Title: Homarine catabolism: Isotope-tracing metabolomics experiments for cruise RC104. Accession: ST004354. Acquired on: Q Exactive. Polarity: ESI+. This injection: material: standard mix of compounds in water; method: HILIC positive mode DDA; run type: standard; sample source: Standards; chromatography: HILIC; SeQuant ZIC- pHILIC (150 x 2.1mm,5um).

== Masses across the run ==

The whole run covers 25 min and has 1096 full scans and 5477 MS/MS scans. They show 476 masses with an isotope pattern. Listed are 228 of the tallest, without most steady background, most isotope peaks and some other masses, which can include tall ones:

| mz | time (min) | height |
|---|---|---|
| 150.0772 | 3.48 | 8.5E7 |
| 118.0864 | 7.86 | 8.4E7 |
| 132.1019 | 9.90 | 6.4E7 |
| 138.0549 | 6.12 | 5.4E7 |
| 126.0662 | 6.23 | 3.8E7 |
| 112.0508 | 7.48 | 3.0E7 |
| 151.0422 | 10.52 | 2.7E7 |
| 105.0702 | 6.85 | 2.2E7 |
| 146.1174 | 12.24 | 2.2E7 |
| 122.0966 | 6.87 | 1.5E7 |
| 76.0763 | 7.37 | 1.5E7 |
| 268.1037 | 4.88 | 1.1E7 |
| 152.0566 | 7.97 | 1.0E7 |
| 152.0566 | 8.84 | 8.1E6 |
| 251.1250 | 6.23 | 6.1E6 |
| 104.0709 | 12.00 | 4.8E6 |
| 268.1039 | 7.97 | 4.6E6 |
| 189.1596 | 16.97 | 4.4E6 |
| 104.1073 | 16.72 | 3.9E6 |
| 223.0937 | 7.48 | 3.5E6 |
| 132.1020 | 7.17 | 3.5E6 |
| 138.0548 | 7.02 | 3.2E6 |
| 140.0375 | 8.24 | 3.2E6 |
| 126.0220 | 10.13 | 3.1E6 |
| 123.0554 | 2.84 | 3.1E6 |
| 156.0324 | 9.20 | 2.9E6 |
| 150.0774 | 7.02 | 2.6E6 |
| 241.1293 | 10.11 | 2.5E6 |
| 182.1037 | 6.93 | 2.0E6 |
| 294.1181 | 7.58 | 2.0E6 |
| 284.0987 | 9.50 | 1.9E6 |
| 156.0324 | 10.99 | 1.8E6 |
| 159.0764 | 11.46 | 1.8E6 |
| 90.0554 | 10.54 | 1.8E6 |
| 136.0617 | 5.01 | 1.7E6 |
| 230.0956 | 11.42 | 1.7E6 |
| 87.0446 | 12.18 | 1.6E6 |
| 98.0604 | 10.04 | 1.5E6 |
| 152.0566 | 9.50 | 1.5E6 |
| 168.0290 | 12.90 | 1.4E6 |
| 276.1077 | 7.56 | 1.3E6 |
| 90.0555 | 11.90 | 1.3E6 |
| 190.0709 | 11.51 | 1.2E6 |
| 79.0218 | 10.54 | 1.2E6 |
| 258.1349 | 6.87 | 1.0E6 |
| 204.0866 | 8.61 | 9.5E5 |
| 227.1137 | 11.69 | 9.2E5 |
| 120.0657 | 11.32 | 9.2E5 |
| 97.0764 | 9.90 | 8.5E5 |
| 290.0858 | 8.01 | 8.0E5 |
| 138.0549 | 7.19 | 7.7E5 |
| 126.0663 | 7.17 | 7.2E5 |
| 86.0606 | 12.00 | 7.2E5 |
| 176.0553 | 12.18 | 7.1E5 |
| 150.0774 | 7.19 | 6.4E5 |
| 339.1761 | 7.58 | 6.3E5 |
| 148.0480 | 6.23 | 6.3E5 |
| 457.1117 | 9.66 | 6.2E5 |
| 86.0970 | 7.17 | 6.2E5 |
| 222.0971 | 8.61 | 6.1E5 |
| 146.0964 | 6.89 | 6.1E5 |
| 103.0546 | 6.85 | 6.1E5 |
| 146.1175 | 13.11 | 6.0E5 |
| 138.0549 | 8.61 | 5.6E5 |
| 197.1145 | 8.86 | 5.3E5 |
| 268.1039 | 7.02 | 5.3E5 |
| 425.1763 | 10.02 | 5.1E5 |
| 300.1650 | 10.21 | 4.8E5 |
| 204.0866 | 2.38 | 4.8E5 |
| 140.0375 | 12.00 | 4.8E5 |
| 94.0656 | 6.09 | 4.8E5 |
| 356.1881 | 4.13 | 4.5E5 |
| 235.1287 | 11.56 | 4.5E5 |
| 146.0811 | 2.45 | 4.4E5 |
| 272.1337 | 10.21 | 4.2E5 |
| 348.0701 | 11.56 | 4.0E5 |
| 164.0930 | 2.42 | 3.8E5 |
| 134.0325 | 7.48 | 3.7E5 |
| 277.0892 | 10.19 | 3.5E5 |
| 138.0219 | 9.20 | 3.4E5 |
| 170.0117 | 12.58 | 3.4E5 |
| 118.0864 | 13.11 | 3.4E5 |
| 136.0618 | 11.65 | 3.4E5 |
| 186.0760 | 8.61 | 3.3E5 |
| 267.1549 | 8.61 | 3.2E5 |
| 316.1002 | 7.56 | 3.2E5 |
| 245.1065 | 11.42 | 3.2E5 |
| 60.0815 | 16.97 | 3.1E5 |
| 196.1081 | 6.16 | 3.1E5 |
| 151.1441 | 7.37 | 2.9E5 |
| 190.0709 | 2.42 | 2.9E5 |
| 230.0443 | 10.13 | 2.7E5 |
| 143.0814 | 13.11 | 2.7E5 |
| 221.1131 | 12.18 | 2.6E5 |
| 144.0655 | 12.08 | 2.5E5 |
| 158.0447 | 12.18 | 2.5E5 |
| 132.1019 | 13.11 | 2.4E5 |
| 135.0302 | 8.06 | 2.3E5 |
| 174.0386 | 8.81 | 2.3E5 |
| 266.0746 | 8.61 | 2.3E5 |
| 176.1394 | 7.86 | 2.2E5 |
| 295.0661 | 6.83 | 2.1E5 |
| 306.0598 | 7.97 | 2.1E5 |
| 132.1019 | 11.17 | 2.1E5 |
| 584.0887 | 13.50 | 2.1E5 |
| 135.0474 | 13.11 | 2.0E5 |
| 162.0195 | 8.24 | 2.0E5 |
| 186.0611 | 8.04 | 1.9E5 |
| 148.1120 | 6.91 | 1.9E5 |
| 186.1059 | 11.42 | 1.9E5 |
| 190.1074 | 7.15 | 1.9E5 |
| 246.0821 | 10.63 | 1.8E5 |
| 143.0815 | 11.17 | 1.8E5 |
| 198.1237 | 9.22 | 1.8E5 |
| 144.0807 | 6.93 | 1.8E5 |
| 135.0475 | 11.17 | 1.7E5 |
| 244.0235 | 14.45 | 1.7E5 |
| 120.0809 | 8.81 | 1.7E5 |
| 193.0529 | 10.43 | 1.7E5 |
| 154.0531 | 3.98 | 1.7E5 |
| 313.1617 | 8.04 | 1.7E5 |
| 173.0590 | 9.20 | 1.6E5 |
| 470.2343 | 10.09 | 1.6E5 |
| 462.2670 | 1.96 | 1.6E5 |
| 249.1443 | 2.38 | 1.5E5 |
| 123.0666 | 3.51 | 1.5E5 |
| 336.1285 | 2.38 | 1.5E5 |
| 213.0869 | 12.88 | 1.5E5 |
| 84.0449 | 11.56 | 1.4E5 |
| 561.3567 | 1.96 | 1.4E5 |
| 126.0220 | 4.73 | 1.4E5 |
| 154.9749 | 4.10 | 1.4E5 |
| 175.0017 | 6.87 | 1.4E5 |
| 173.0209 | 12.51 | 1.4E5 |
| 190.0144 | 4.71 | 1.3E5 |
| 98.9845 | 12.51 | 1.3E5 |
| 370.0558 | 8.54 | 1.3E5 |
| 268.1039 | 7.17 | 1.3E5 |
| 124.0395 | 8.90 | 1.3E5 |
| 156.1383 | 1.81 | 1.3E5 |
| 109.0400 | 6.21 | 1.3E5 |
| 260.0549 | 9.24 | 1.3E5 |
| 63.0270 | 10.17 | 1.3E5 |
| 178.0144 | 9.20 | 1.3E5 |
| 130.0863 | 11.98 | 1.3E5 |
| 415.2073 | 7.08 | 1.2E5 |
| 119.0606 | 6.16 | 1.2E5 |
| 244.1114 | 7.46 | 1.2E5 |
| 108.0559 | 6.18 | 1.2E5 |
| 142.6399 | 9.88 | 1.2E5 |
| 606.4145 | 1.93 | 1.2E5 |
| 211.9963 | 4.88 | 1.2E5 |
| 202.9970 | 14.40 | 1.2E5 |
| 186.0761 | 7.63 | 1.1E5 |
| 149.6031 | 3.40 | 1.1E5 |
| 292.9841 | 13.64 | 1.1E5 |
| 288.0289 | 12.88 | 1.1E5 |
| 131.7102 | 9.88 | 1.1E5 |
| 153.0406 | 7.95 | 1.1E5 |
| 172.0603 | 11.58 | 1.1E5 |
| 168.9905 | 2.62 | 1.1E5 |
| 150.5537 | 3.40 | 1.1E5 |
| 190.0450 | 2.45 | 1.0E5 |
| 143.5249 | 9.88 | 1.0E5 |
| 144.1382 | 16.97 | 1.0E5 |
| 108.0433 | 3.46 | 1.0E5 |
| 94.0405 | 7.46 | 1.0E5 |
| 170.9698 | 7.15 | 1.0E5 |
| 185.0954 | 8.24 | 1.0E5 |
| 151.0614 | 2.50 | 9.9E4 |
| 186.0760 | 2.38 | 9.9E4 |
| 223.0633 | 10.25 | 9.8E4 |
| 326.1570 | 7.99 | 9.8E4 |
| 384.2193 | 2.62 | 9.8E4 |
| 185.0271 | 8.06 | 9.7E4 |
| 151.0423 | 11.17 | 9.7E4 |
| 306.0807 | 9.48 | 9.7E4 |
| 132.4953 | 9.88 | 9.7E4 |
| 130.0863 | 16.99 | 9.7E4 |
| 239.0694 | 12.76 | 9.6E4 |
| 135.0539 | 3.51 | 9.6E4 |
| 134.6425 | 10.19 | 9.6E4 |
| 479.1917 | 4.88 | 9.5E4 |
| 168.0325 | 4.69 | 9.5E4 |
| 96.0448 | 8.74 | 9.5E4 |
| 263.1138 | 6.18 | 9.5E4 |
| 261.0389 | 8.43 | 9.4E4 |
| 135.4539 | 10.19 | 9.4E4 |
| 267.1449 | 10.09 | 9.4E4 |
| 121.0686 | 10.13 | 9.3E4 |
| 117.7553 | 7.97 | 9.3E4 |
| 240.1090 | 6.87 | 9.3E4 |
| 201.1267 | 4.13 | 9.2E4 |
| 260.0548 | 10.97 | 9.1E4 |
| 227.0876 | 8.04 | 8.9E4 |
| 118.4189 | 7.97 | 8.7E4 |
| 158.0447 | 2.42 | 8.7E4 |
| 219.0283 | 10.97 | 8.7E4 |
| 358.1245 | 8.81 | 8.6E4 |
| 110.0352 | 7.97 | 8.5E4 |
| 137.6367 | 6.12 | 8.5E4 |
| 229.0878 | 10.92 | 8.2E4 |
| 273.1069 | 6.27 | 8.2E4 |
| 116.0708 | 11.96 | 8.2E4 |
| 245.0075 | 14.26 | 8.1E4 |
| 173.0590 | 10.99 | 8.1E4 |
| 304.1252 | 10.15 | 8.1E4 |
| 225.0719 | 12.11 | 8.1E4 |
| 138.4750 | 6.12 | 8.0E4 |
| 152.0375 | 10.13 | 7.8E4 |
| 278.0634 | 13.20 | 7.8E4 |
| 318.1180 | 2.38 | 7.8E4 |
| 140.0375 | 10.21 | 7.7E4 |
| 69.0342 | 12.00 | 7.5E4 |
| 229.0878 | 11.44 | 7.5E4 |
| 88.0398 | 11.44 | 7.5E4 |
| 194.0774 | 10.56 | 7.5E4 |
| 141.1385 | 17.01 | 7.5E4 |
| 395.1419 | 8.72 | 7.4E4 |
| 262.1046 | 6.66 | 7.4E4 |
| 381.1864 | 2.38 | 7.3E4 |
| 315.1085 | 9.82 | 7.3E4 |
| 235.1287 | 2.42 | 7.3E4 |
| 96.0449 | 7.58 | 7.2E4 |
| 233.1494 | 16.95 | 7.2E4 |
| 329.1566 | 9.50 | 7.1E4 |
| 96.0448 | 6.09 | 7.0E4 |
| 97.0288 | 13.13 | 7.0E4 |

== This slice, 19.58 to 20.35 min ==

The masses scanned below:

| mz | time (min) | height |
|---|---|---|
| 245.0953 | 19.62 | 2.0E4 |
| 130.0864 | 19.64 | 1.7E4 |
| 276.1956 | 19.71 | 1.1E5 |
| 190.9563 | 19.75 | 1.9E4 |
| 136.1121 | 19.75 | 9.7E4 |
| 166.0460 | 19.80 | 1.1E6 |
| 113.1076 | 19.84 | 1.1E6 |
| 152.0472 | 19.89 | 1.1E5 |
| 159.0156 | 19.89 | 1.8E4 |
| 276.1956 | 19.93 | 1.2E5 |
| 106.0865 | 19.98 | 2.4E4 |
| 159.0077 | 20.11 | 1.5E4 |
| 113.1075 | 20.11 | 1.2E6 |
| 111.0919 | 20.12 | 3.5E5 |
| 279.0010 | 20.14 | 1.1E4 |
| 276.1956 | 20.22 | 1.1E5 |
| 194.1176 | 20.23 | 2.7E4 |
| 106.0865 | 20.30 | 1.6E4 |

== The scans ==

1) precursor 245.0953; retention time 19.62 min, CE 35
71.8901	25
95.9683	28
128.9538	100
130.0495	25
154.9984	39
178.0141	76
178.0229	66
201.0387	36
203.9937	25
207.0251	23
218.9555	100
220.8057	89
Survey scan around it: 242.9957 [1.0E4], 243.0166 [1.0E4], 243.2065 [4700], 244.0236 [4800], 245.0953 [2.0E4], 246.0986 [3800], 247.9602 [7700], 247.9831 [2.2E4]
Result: The ion is C10H17N2O3S+. This ion alone may not settle the call. Some main peaks are unassigned, so the spectrum may be mixed.

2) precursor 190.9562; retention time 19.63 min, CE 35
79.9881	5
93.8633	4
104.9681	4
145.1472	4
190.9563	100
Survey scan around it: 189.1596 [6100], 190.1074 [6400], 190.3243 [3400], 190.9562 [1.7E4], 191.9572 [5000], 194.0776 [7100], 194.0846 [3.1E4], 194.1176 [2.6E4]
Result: Reads as inorganic or metal-containing ion.

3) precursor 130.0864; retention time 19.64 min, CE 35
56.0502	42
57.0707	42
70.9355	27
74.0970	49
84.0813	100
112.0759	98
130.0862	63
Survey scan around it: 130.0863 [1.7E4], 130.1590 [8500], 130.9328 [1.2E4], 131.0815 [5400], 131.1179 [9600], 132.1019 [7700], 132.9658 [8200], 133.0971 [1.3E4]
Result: Likely formula C6H11NO2 ([M+H]+, ion C6H12NO2+). Likely class: Carboxylic acids and derivatives.
Peak assignments:
m/z 56.0502 C3H6N+ loss of C3H6O2
m/z 57.0707 C4H9+ loss of C2H3NO2
m/z 74.0970 C4H12N+ loss of C2O2
m/z 84.0813 C5H10N+ loss of CH2O2
m/z 112.0759 C6H10NO+ loss of H2O
m/z 130.0862 C6H12NO2+ precursor

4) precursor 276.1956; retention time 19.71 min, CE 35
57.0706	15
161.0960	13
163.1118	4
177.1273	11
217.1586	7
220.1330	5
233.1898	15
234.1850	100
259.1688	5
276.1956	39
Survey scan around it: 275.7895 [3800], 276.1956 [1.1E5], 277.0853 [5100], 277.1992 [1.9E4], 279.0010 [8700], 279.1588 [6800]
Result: The ion is C17H26NO2+.
Chance of each structure for C17H25NO2 [M+H]+:
CC(C)(C)c1cc(C2CC(=O)N2)cc(C(C)(C)C)c1O (in silico) 10%
3-(3,5-ditert-butyl-2-hydroxyphenyl)prop-2-enamide, CC(C)(C)c1cc(C=CC(N)=O)c(O)c(C(C)(C)C)c1 3%
something else 87%
Peak assignments:
m/z 57.0706 C4H9+
m/z 161.0960 C11H13O+ loss of C6H13NO
m/z 177.1273 C12H17O+ loss of C5H9NO
m/z 217.1586 C15H21O+ loss of C2H5NO
m/z 220.1330 C13H18NO2+ loss of C4H8
m/z 233.1898 C16H25O+ loss of HNCO
m/z 234.1850 C15H24NO+ loss of C2H2O
m/z 276.1956 C17H26NO2+ precursor

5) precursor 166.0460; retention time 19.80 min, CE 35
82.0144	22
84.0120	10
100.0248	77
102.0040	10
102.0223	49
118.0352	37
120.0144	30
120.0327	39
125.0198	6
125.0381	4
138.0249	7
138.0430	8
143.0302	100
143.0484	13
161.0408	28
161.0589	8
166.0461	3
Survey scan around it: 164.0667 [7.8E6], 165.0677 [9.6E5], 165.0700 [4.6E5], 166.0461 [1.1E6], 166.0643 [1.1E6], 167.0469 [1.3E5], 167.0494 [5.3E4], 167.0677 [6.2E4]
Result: Probably not a sample metabolite as such: magnesium adduct ion, MgC5H8N3O2+. The spectrum may be mixed.

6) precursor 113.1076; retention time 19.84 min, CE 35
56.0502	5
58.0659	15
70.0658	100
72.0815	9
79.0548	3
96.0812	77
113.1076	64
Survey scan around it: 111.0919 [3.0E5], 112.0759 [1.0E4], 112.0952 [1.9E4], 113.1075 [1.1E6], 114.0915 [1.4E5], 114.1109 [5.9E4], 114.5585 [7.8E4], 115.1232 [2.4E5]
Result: Likely formula C6H12N2 ([M+H]+, ion C6H13N2+).
Peak assignments:
m/z 56.0502 C3H6N+ loss of C3H7N
m/z 58.0659 C3H8N+ loss of C3H5N
m/z 70.0658 C4H8N+ loss of C2H5N
m/z 72.0815 C4H10N+ loss of C2H3N
m/z 96.0812 C6H10N+ loss of NH3
m/z 113.1076 C6H13N2+ precursor

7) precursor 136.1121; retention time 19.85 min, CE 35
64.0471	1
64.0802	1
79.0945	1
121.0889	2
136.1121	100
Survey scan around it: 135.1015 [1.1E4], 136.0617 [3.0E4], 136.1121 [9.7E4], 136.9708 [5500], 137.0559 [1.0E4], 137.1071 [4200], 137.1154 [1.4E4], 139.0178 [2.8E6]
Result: The ion is C9H14N+.
Peak assignments:
m/z 121.0889 C8H11N+•
m/z 136.1121 C9H14N+ precursor

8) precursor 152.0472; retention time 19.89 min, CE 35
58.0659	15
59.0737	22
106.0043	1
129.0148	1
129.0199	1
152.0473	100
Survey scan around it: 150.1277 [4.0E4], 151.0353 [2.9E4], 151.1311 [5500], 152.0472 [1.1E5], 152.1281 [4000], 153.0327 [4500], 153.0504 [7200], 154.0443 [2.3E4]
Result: Likely formula C6H11NO ([M+K]+, ion C6H11KNO+). This ion alone may not settle the call.
Peak assignments:
m/z 58.0659 C3H8N+ loss of C3H3KO
m/z 152.0473 C6H11KNO+ precursor

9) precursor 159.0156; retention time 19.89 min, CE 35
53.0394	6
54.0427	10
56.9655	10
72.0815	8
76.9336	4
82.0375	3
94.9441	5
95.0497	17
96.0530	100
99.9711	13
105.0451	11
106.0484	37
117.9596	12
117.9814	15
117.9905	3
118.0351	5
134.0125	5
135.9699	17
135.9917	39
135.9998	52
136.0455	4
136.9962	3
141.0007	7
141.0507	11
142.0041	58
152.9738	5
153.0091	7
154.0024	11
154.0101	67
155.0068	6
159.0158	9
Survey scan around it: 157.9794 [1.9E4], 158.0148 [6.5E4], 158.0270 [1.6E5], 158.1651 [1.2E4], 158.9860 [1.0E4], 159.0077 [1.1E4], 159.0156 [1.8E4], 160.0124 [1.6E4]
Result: No annotation. The spectrum may be mixed.

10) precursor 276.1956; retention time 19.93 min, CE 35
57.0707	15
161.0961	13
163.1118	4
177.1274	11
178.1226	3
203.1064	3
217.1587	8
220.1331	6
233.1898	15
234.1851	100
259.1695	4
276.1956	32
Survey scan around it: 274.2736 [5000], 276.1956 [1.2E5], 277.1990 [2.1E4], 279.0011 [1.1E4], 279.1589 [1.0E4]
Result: The ion is C17H26NO2+.
Chance of each structure for C17H25NO2 [M+H]+:
CC(C)(C)c1cc(C2CC(=O)N2)cc(C(C)(C)C)c1O (in silico) 10%
3-(3,5-ditert-butyl-2-hydroxyphenyl)prop-2-enamide, CC(C)(C)c1cc(C=CC(N)=O)c(O)c(C(C)(C)C)c1 3%
something else 87%
Peak assignments:
m/z 57.0707 C4H9+
m/z 161.0961 C11H13O+ loss of C6H13NO
m/z 163.1118 C11H15O+ loss of C6H11NO
m/z 177.1274 C12H17O+ loss of C5H9NO
m/z 217.1587 C15H21O+ loss of C2H5NO
m/z 220.1331 C13H18NO2+ loss of C4H8
m/z 233.1898 C16H25O+ loss of HNCO
m/z 234.1851 C15H24NO+ loss of C2H2O
m/z 259.1695 C17H23O2+ loss of NH3
m/z 276.1956 C17H26NO2+ precursor

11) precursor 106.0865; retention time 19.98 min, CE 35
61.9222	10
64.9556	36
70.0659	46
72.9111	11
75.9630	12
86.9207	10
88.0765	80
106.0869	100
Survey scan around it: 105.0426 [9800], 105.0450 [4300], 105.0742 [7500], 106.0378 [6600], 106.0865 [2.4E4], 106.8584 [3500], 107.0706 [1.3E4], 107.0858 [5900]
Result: Tentative composition C4H12NO2+. This ion alone may not settle the call.
Peak assignments:
m/z 70.0659 C4H8N+ loss of 2 H2O
m/z 88.0765 C4H10NO+ loss of H2O
m/z 106.0869 C4H12NO2+ precursor

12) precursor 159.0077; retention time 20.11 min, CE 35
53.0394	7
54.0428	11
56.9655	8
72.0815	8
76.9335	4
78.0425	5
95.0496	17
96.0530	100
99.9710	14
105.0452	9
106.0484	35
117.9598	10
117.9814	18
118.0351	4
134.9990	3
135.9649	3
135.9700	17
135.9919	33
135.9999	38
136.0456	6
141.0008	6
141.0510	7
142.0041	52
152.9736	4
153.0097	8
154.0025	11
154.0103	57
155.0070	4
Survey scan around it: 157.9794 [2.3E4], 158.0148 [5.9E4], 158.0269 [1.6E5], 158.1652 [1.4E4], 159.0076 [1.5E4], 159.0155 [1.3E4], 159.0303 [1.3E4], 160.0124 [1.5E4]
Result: Not annotated. The spectrum may be mixed.

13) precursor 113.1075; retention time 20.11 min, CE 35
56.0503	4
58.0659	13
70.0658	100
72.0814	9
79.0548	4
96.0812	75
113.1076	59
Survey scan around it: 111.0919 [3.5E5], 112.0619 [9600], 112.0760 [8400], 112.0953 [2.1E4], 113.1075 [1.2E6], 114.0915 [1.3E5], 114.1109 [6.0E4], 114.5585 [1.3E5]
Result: Likely formula C6H12N2 ([M+H]+, ion C6H13N2+).
Peak assignments:
m/z 58.0659 C3H8N+ loss of C3H5N
m/z 70.0658 C4H8N+ loss of C2H5N
m/z 72.0814 C4H10N+ loss of C2H3N
m/z 96.0812 C6H10N+ loss of NH3
m/z 113.1076 C6H13N2+ precursor

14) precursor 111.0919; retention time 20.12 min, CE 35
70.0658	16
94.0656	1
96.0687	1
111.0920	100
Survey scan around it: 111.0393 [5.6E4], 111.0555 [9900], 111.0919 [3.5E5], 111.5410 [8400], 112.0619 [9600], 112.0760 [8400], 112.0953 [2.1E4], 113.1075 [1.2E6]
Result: The ion is C6H11N2+.
Peak assignments:
m/z 70.0658 C4H8N+ loss of C2H3N
m/z 94.0656 C6H8N+ loss of NH3
m/z 111.0920 C6H11N2+ precursor

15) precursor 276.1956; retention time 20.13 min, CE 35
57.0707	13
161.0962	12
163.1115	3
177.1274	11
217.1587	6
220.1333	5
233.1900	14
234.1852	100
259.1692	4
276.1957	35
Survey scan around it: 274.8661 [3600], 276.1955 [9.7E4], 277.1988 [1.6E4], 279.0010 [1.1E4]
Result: The ion is C17H26NO2+.
Peak assignments:
m/z 57.0707 C4H9+
m/z 161.0962 C11H13O+ loss of C6H13NO
m/z 177.1274 C12H17O+ loss of C5H9NO
m/z 217.1587 C15H21O+ loss of C2H5NO
m/z 220.1333 C13H18NO2+ loss of C4H8
m/z 233.1900 C16H25O+ loss of HNCO
m/z 234.1852 C15H24NO+ loss of C2H2O
m/z 259.1692 C17H23O2+ loss of NH3
m/z 276.1957 C17H26NO2+ precursor

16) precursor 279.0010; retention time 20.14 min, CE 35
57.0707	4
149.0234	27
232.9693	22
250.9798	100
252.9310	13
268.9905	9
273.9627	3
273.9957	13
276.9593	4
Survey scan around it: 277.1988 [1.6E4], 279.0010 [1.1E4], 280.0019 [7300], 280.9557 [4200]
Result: Reads as inorganic or metal-containing ion.

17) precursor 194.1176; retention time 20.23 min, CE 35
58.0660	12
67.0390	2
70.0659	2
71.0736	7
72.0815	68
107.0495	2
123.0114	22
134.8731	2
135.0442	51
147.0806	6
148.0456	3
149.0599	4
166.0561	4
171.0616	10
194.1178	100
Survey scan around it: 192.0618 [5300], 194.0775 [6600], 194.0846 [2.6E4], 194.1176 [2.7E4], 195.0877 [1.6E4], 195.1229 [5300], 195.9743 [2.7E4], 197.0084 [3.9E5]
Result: The ion is C11H16NO2+.
Chance of each structure for C11H15NO2 [M+H]+:
3,4-Methylenedioxy-N-methylamphetamine (MDMA), CNC(C)Cc1ccc2c(c1)OCO2 12%
1,3-Benzodioxolylbutanamine, CCC(N)Cc1ccc2c(c1)OCO2 6%
3,4-Methylenedioxyphentermine, CC(C)(N)Cc1ccc2c(c1)OCO2 5%
something else 77%
Peak assignments:
m/z 58.0660 C3H8N+ loss of C8H8O2
m/z 72.0815 C4H10N+ loss of C7H6O2
m/z 135.0442 C8H7O2+ loss of C3H9N
m/z 147.0806 C10H11O+ loss of CH5NO
m/z 149.0599 C9H9O2+ loss of C2H7N
m/z 194.1178 C11H16NO2+ precursor

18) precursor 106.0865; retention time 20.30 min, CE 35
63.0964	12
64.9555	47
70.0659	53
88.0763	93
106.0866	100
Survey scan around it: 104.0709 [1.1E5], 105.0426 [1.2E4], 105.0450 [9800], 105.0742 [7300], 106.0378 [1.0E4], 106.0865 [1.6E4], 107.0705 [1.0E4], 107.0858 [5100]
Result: [M+H]+ of C4H11NO2: Diethanolamine, OCCNCCO. Likely class: Organonitrogen compounds.
Chance of each structure for C4H11NO2 [M+H]+:
Diethanolamine, OCCNCCO 96%
something else 4%
Peak assignments:
m/z 70.0659 C4H8N+ loss of 2 H2O
m/z 88.0763 C4H10NO+ loss of H2O
m/z 106.0866 C4H12NO2+ precursor

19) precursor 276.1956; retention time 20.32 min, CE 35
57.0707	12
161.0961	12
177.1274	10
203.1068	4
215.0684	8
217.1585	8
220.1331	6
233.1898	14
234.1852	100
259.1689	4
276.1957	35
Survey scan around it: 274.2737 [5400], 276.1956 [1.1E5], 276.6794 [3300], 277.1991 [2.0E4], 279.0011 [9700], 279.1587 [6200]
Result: The ion is C17H26NO2+.
Chance of each structure for C17H25NO2 [M+H]+:
CC(C)(C)c1cc(C2CC(=O)N2)cc(C(C)(C)C)c1O (in silico) 10%
3-(3,5-ditert-butyl-2-hydroxyphenyl)prop-2-enamide, CC(C)(C)c1cc(C=CC(N)=O)c(O)c(C(C)(C)C)c1 3%
something else 87%
Peak assignments:
m/z 57.0707 C4H9+
m/z 161.0961 C11H13O+ loss of C6H13NO
m/z 177.1274 C12H17O+ loss of C5H9NO
m/z 217.1585 C15H21O+ loss of C2H5NO
m/z 220.1331 C13H18NO2+ loss of C4H8
m/z 233.1898 C16H25O+ loss of HNCO
m/z 234.1852 C15H24NO+ loss of C2H2O
m/z 259.1689 C17H23O2+ loss of NH3
m/z 276.1957 C17H26NO2+ precursor

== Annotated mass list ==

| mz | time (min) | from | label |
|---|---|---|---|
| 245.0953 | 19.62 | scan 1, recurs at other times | probably C10H17N2O3S+ (the spectrum may be mixed) (perhaps background, or a peak's tail) |
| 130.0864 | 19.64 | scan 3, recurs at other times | probably C6H11NO2 [M+H]+ (perhaps background, or a peak's tail) |
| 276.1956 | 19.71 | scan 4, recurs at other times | C17H26NO2+ (perhaps background, or a peak's tail) |
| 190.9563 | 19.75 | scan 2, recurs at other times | probably an inorganic or metal-containing ion (perhaps background, or a peak's tail) |
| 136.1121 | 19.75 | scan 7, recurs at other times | C9H14N+ (perhaps background, or a peak's tail) |
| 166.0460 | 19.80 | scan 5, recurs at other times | probably a magnesium adduct ion (perhaps background, or a peak's tail) |
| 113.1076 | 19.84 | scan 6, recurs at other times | probably C6H12N2 [M+H]+ (perhaps background, or a peak's tail) |
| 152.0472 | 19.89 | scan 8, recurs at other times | probably C6H11NO [M+K]+ (perhaps background, or a peak's tail) |
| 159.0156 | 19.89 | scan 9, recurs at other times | not assigned (perhaps background, or a peak's tail) |
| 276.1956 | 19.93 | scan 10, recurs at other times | C17H26NO2+ (perhaps background, or a peak's tail) |
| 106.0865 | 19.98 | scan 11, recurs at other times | tentatively C4H12NO2+ (perhaps background, or a peak's tail) |
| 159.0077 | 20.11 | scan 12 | not assigned |
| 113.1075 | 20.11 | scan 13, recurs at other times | probably C6H12N2 [M+H]+ (perhaps background, or a peak's tail) |
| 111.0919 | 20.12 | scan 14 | C6H11N2+ |
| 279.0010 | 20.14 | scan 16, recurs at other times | probably an inorganic or metal-containing ion (perhaps background, or a peak's tail) |
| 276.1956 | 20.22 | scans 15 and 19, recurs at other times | C17H26NO2+ (perhaps background, or a peak's tail) |
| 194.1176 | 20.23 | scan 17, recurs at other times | C11H16NO2+ (perhaps background, or a peak's tail) |
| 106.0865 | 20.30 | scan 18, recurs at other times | Diethanolamine, C4H11NO2 [M+H]+, usually a lab contaminant (perhaps background, or a peak's tail) |